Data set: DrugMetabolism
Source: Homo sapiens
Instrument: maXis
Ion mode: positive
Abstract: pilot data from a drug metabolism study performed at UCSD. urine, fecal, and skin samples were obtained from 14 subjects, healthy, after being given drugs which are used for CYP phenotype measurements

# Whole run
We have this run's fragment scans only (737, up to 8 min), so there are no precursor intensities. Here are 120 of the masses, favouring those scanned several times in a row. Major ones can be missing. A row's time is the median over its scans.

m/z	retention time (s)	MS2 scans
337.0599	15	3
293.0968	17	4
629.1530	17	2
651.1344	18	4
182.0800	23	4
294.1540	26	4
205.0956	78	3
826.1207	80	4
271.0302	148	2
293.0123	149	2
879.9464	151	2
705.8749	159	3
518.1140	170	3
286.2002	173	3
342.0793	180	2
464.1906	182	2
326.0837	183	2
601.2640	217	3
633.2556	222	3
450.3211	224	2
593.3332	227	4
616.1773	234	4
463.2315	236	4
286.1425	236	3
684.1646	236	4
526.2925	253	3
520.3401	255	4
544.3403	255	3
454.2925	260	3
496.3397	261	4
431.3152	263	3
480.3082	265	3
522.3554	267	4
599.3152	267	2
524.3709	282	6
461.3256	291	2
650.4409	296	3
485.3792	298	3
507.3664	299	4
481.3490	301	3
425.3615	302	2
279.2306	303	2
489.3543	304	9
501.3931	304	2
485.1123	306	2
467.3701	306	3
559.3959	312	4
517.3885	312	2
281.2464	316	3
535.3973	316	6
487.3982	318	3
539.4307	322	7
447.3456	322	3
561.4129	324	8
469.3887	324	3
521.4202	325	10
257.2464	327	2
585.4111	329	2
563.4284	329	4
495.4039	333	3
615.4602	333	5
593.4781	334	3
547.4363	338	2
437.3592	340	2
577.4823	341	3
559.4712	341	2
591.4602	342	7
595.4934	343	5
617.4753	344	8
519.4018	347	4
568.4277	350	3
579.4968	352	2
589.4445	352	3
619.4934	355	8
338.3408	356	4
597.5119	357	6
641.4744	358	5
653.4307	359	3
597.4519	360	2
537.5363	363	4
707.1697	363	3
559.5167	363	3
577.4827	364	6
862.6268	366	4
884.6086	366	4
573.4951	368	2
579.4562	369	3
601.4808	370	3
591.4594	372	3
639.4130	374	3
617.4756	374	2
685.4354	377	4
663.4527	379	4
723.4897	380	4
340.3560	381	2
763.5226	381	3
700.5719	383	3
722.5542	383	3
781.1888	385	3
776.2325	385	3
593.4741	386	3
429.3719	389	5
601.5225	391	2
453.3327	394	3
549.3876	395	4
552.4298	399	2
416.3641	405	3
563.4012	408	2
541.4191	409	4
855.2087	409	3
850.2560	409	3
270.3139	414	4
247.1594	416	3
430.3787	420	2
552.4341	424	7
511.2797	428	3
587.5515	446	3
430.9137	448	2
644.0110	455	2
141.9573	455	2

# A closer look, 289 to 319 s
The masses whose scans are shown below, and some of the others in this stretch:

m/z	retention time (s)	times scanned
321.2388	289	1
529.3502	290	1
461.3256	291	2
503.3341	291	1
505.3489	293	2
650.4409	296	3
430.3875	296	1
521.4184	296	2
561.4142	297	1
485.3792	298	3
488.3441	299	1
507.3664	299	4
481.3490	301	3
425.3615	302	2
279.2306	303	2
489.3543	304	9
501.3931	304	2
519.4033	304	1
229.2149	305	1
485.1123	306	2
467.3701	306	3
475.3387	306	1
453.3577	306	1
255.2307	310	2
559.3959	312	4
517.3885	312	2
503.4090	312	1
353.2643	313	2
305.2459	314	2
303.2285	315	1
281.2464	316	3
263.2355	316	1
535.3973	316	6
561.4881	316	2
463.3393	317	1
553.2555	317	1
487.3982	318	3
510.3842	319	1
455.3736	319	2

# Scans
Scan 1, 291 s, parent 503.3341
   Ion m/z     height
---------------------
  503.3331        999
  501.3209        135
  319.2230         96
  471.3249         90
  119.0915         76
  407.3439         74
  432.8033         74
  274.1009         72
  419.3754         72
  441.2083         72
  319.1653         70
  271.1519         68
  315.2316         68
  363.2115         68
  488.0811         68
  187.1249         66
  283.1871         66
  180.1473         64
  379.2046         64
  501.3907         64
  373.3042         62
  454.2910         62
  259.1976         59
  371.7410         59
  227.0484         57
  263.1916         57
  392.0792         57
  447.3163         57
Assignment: Best ion formula, uncertain: C25H52KO7+. Another ion of the same compound would help confirm this.

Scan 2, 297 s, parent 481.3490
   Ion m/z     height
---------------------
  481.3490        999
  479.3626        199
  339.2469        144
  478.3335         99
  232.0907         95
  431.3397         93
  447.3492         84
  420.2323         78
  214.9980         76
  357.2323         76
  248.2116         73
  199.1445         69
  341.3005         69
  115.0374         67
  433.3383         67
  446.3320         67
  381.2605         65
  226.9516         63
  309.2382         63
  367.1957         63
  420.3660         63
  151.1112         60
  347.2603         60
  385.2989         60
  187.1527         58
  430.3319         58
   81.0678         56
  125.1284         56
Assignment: Best ion formula, uncertain: C28H49O6+. Another ion of the same compound would help confirm this.

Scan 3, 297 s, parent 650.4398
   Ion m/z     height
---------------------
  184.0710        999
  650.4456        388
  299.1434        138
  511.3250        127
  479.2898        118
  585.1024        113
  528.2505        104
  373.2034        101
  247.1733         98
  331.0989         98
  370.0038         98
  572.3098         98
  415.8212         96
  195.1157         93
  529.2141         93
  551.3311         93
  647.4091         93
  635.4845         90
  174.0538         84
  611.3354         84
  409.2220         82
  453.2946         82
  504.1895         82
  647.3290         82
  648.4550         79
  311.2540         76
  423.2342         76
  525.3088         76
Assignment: A weak lead: PC 25:1;O, C33H64NO9P, [M+H]+. Estimated probability 0.56.
Annotated peaks: 174.0538: C10H8NO2+; 184.0710: C5H15NO4P+; 195.1157: C15H15+; 299.1434: C22H19O+; 311.2540: C19H35O3+; 453.2946: C22H46O7P+ (C11H19NO2 lost); 551.3311: C27H52O9P+ (C6H13N lost)

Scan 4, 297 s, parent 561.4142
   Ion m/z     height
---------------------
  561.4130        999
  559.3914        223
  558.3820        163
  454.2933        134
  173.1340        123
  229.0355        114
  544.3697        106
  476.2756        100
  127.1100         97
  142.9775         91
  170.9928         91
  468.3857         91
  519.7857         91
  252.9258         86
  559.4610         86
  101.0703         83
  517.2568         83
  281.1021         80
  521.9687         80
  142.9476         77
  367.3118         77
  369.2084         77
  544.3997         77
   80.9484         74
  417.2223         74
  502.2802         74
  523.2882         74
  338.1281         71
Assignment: Best ion formula, uncertain: C34H57O6+.

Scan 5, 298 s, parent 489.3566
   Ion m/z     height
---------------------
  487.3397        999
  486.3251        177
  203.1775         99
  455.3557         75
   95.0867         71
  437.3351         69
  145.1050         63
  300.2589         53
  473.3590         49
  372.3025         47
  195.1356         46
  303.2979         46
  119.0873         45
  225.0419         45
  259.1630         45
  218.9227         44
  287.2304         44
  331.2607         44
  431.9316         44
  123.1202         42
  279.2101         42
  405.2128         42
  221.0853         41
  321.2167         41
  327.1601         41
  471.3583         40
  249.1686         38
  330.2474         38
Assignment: Ion formula C30H49O5+; adduct and structure open. A better scan would help confirm this.

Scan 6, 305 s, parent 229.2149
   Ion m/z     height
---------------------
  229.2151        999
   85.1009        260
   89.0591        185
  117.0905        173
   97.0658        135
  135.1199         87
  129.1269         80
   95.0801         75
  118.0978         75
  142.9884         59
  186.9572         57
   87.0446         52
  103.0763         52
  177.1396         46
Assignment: C14H29O2+; most likely C14H28O2 as [M+H]+. No structure assigned. Estimated probability 0.90.
Annotated peaks: 85.1009: C6H13+ (C8H16O2 lost); 87.0446: C4H7O2+ (C10H22 lost); 117.0905: C6H13O2+ (C8H16 lost); 129.1269: C8H17O+ (C6H12O lost); 229.2151: precursor
Ranked candidates for C14H28O2 [M+H]+: Ethyl dodecanoate, CCCCCCCCCCCC(=O)OCC: 32%; Dodecyl acetate, CCCCCCCCCCCCOC(C)=O: 8%; Methyl tridecanoate, CCCCCCCCCCCCC(=O)OC: 7%; Myristic acid, CCCCCCCCCCCCCC(=O)O: 6%; 7,11-dimethyldodecanoic acid, CC(C)CCCC(C)CCCCCC(=O)O: 6%; something else: 41%

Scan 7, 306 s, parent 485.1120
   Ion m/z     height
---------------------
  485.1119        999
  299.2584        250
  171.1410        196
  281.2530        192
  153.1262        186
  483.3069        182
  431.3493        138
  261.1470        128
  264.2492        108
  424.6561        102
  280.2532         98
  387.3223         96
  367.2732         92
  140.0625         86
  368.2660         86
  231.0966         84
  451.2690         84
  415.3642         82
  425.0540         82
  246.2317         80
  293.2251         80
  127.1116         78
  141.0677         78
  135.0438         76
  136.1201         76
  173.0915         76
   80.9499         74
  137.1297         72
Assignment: Best ion formula, uncertain: C23H21F3N2NaO3S+. Another ion of the same compound would help confirm this.

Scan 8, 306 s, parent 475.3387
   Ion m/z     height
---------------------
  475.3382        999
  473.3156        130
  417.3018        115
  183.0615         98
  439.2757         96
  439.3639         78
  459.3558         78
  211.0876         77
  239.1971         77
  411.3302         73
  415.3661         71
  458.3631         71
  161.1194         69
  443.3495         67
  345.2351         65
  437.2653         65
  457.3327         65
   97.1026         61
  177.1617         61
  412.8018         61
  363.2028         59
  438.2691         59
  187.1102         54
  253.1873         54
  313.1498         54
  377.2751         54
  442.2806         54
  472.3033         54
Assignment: Best ion formula, uncertain: C27H48NaO5+. Another ion of the same compound would help confirm this.

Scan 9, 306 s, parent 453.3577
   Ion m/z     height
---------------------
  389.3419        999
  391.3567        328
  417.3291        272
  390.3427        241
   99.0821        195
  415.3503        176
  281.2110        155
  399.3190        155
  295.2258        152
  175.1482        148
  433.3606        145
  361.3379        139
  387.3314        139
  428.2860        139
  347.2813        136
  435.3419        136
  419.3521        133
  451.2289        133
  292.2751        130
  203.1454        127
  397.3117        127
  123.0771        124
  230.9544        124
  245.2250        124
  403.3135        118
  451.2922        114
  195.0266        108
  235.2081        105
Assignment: Best ion formula, uncertain: C27H49O5+. A better scan would help confirm this.

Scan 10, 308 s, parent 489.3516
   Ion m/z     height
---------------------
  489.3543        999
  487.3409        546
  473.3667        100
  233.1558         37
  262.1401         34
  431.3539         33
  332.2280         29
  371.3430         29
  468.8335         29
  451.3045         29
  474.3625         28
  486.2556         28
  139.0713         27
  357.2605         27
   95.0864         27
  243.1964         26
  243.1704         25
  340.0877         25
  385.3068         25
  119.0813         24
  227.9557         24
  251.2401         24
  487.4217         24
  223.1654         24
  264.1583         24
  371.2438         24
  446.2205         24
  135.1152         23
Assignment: Ion formula C30H49O5+; adduct and structure open. A better scan would help confirm this.

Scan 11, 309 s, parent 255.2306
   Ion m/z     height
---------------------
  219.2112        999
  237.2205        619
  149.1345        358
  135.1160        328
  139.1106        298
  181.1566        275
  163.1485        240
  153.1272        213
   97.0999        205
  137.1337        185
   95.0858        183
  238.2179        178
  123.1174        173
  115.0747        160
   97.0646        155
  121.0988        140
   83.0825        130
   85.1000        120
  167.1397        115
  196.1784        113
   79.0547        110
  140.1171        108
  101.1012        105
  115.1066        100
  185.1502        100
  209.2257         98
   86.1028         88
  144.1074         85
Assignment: Ion formula C16H31O2+; adduct and structure open. Estimated probability 1.00.
Annotated peaks: 79.0547: C6H7+; 85.1000: C6H13+ (C10H18O2 lost); 95.0858: C7H11+ (C9H20O2 lost); 97.0646: C6H9O+ (C10H22O lost); 97.0999: C7H13+ (C9H18O2 lost); 115.0747: C6H11O2+ (C10H20 lost); 121.0988: C9H13+; 123.1174: C9H15+ (C7H16O2 lost); 135.1160: C10H15+; 139.1106: C9H15O+ (C7H16O lost); 153.1272: C10H17O+ (C6H14O lost); 181.1566: C12H21O+ (C4H10O lost); 209.2257: C15H29+ (CH2O2 lost); 219.2112: C16H27+ (2 H2O lost); 237.2205: C16H29O+ (H2O lost)

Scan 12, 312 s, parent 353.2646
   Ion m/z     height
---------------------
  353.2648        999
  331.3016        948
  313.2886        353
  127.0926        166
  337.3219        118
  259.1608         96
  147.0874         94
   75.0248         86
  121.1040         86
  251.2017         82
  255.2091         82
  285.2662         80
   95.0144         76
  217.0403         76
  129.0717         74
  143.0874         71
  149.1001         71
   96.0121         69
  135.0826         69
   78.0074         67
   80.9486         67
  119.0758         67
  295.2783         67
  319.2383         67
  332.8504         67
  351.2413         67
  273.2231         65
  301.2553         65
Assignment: Best ion formula, uncertain: C19H38NaO4+. Another ion of the same compound would help confirm this. Much of the strong signal is not assigned to this ion.

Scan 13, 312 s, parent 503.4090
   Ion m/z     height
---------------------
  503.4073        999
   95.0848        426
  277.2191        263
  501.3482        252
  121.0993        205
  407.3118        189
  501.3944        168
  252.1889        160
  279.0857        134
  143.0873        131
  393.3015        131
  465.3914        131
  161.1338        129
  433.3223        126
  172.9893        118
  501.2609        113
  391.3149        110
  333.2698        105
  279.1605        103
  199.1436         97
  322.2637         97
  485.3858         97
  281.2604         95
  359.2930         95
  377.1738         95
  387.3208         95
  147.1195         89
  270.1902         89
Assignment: Best ion formula, uncertain: C32H55O4+. A better scan would help confirm this.

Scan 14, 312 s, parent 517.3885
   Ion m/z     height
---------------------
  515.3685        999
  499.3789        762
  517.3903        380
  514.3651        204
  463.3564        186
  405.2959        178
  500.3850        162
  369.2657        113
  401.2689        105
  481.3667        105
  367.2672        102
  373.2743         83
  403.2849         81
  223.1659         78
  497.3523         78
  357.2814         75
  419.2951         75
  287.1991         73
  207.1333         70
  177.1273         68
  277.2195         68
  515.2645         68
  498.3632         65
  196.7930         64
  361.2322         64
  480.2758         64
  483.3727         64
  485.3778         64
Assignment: Best ion formula, uncertain: C32H53O5+.

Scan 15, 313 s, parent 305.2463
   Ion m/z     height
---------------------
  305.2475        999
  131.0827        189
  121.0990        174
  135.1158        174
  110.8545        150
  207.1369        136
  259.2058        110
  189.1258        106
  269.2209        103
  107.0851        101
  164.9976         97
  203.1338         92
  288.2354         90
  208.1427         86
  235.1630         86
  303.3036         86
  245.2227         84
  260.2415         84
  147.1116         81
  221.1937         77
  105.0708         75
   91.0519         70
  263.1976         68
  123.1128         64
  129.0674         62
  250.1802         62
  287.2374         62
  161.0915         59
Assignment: Ion formula C20H33O2+; adduct and structure open.

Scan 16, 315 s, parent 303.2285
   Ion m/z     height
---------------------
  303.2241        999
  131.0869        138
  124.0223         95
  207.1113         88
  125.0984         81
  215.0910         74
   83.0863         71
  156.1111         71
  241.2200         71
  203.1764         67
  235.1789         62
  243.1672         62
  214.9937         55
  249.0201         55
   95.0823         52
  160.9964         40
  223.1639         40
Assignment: Ion formula C18H32NaO2+; adduct and structure open. Another ion of the same compound would help confirm this.

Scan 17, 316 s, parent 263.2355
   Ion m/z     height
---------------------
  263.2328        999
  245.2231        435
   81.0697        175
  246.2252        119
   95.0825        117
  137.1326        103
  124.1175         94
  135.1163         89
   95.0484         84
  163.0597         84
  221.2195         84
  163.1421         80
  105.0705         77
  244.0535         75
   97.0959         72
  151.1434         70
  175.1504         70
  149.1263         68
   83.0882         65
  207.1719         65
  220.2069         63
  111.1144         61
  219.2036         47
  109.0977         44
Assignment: Ion formula C18H31O+; adduct and structure open.

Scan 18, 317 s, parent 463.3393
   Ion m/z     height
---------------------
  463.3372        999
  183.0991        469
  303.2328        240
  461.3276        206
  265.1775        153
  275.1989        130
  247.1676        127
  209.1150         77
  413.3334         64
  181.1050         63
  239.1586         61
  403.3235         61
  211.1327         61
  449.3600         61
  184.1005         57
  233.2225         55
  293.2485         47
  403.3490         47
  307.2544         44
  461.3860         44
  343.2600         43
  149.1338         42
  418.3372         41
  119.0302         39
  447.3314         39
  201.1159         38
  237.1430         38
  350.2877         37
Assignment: Best ion formula, uncertain: C28H47O5+. Estimated probability 0.78.
Annotated peaks: 181.1050: C7H17O5+; 183.0991: C10H15O3+; 209.1150: C12H17O3+; 211.1327: C12H19O3+; 233.2225: C17H29+; 247.1676: C16H23O2+; 265.1775: C16H25O3+ (C12H22O2 lost); 275.1989: C18H27O2+ (C10H20O3 lost); 343.2600: C23H35O2+ (C5H12O3 lost); 463.3372: precursor

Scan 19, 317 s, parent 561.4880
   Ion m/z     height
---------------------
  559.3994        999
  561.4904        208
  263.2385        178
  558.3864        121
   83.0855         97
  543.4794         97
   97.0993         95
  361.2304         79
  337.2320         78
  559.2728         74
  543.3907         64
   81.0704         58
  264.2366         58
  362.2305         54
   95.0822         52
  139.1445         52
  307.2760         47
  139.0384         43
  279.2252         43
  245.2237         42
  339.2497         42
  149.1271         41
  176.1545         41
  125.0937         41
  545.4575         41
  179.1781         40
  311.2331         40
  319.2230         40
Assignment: Best ion formula, uncertain: C36H65O4+. A better scan would help confirm this.

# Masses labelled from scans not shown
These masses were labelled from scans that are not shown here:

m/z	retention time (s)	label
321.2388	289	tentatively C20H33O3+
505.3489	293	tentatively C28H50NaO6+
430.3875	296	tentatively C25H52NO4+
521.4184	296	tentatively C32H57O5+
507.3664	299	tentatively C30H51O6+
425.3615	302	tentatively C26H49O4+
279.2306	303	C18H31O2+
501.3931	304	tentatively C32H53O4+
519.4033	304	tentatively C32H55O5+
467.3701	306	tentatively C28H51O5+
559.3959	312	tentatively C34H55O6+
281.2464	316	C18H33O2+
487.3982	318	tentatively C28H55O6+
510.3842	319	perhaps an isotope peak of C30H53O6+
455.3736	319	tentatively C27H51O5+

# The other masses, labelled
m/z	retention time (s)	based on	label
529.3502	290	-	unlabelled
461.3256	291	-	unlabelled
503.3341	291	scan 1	tentatively C25H52KO7+
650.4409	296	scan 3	tentatively PC 25:1;O, C33H64NO9P [M+H]+
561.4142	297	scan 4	tentatively C34H57O6+
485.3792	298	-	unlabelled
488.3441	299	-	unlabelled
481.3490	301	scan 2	tentatively C28H49O6+
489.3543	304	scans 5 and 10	probably C30H49O5+
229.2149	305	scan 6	probably C14H28O2 [M+H]+
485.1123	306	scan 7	tentatively C23H21F3N2NaO3S+
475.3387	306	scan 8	tentatively C27H48NaO5+
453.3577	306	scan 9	tentatively C27H49O5+
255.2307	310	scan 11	C16H31O2+
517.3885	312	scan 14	tentatively C32H53O5+
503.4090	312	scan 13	tentatively C32H55O4+
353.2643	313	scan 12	tentatively C19H38NaO4+ (the spectrum may be mixed)
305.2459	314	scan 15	probably C20H33O2+
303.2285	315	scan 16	probably C18H32NaO2+
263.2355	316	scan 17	probably C18H31O+
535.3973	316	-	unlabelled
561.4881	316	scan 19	tentatively C36H65O4+
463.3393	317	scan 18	tentatively C28H47O5+
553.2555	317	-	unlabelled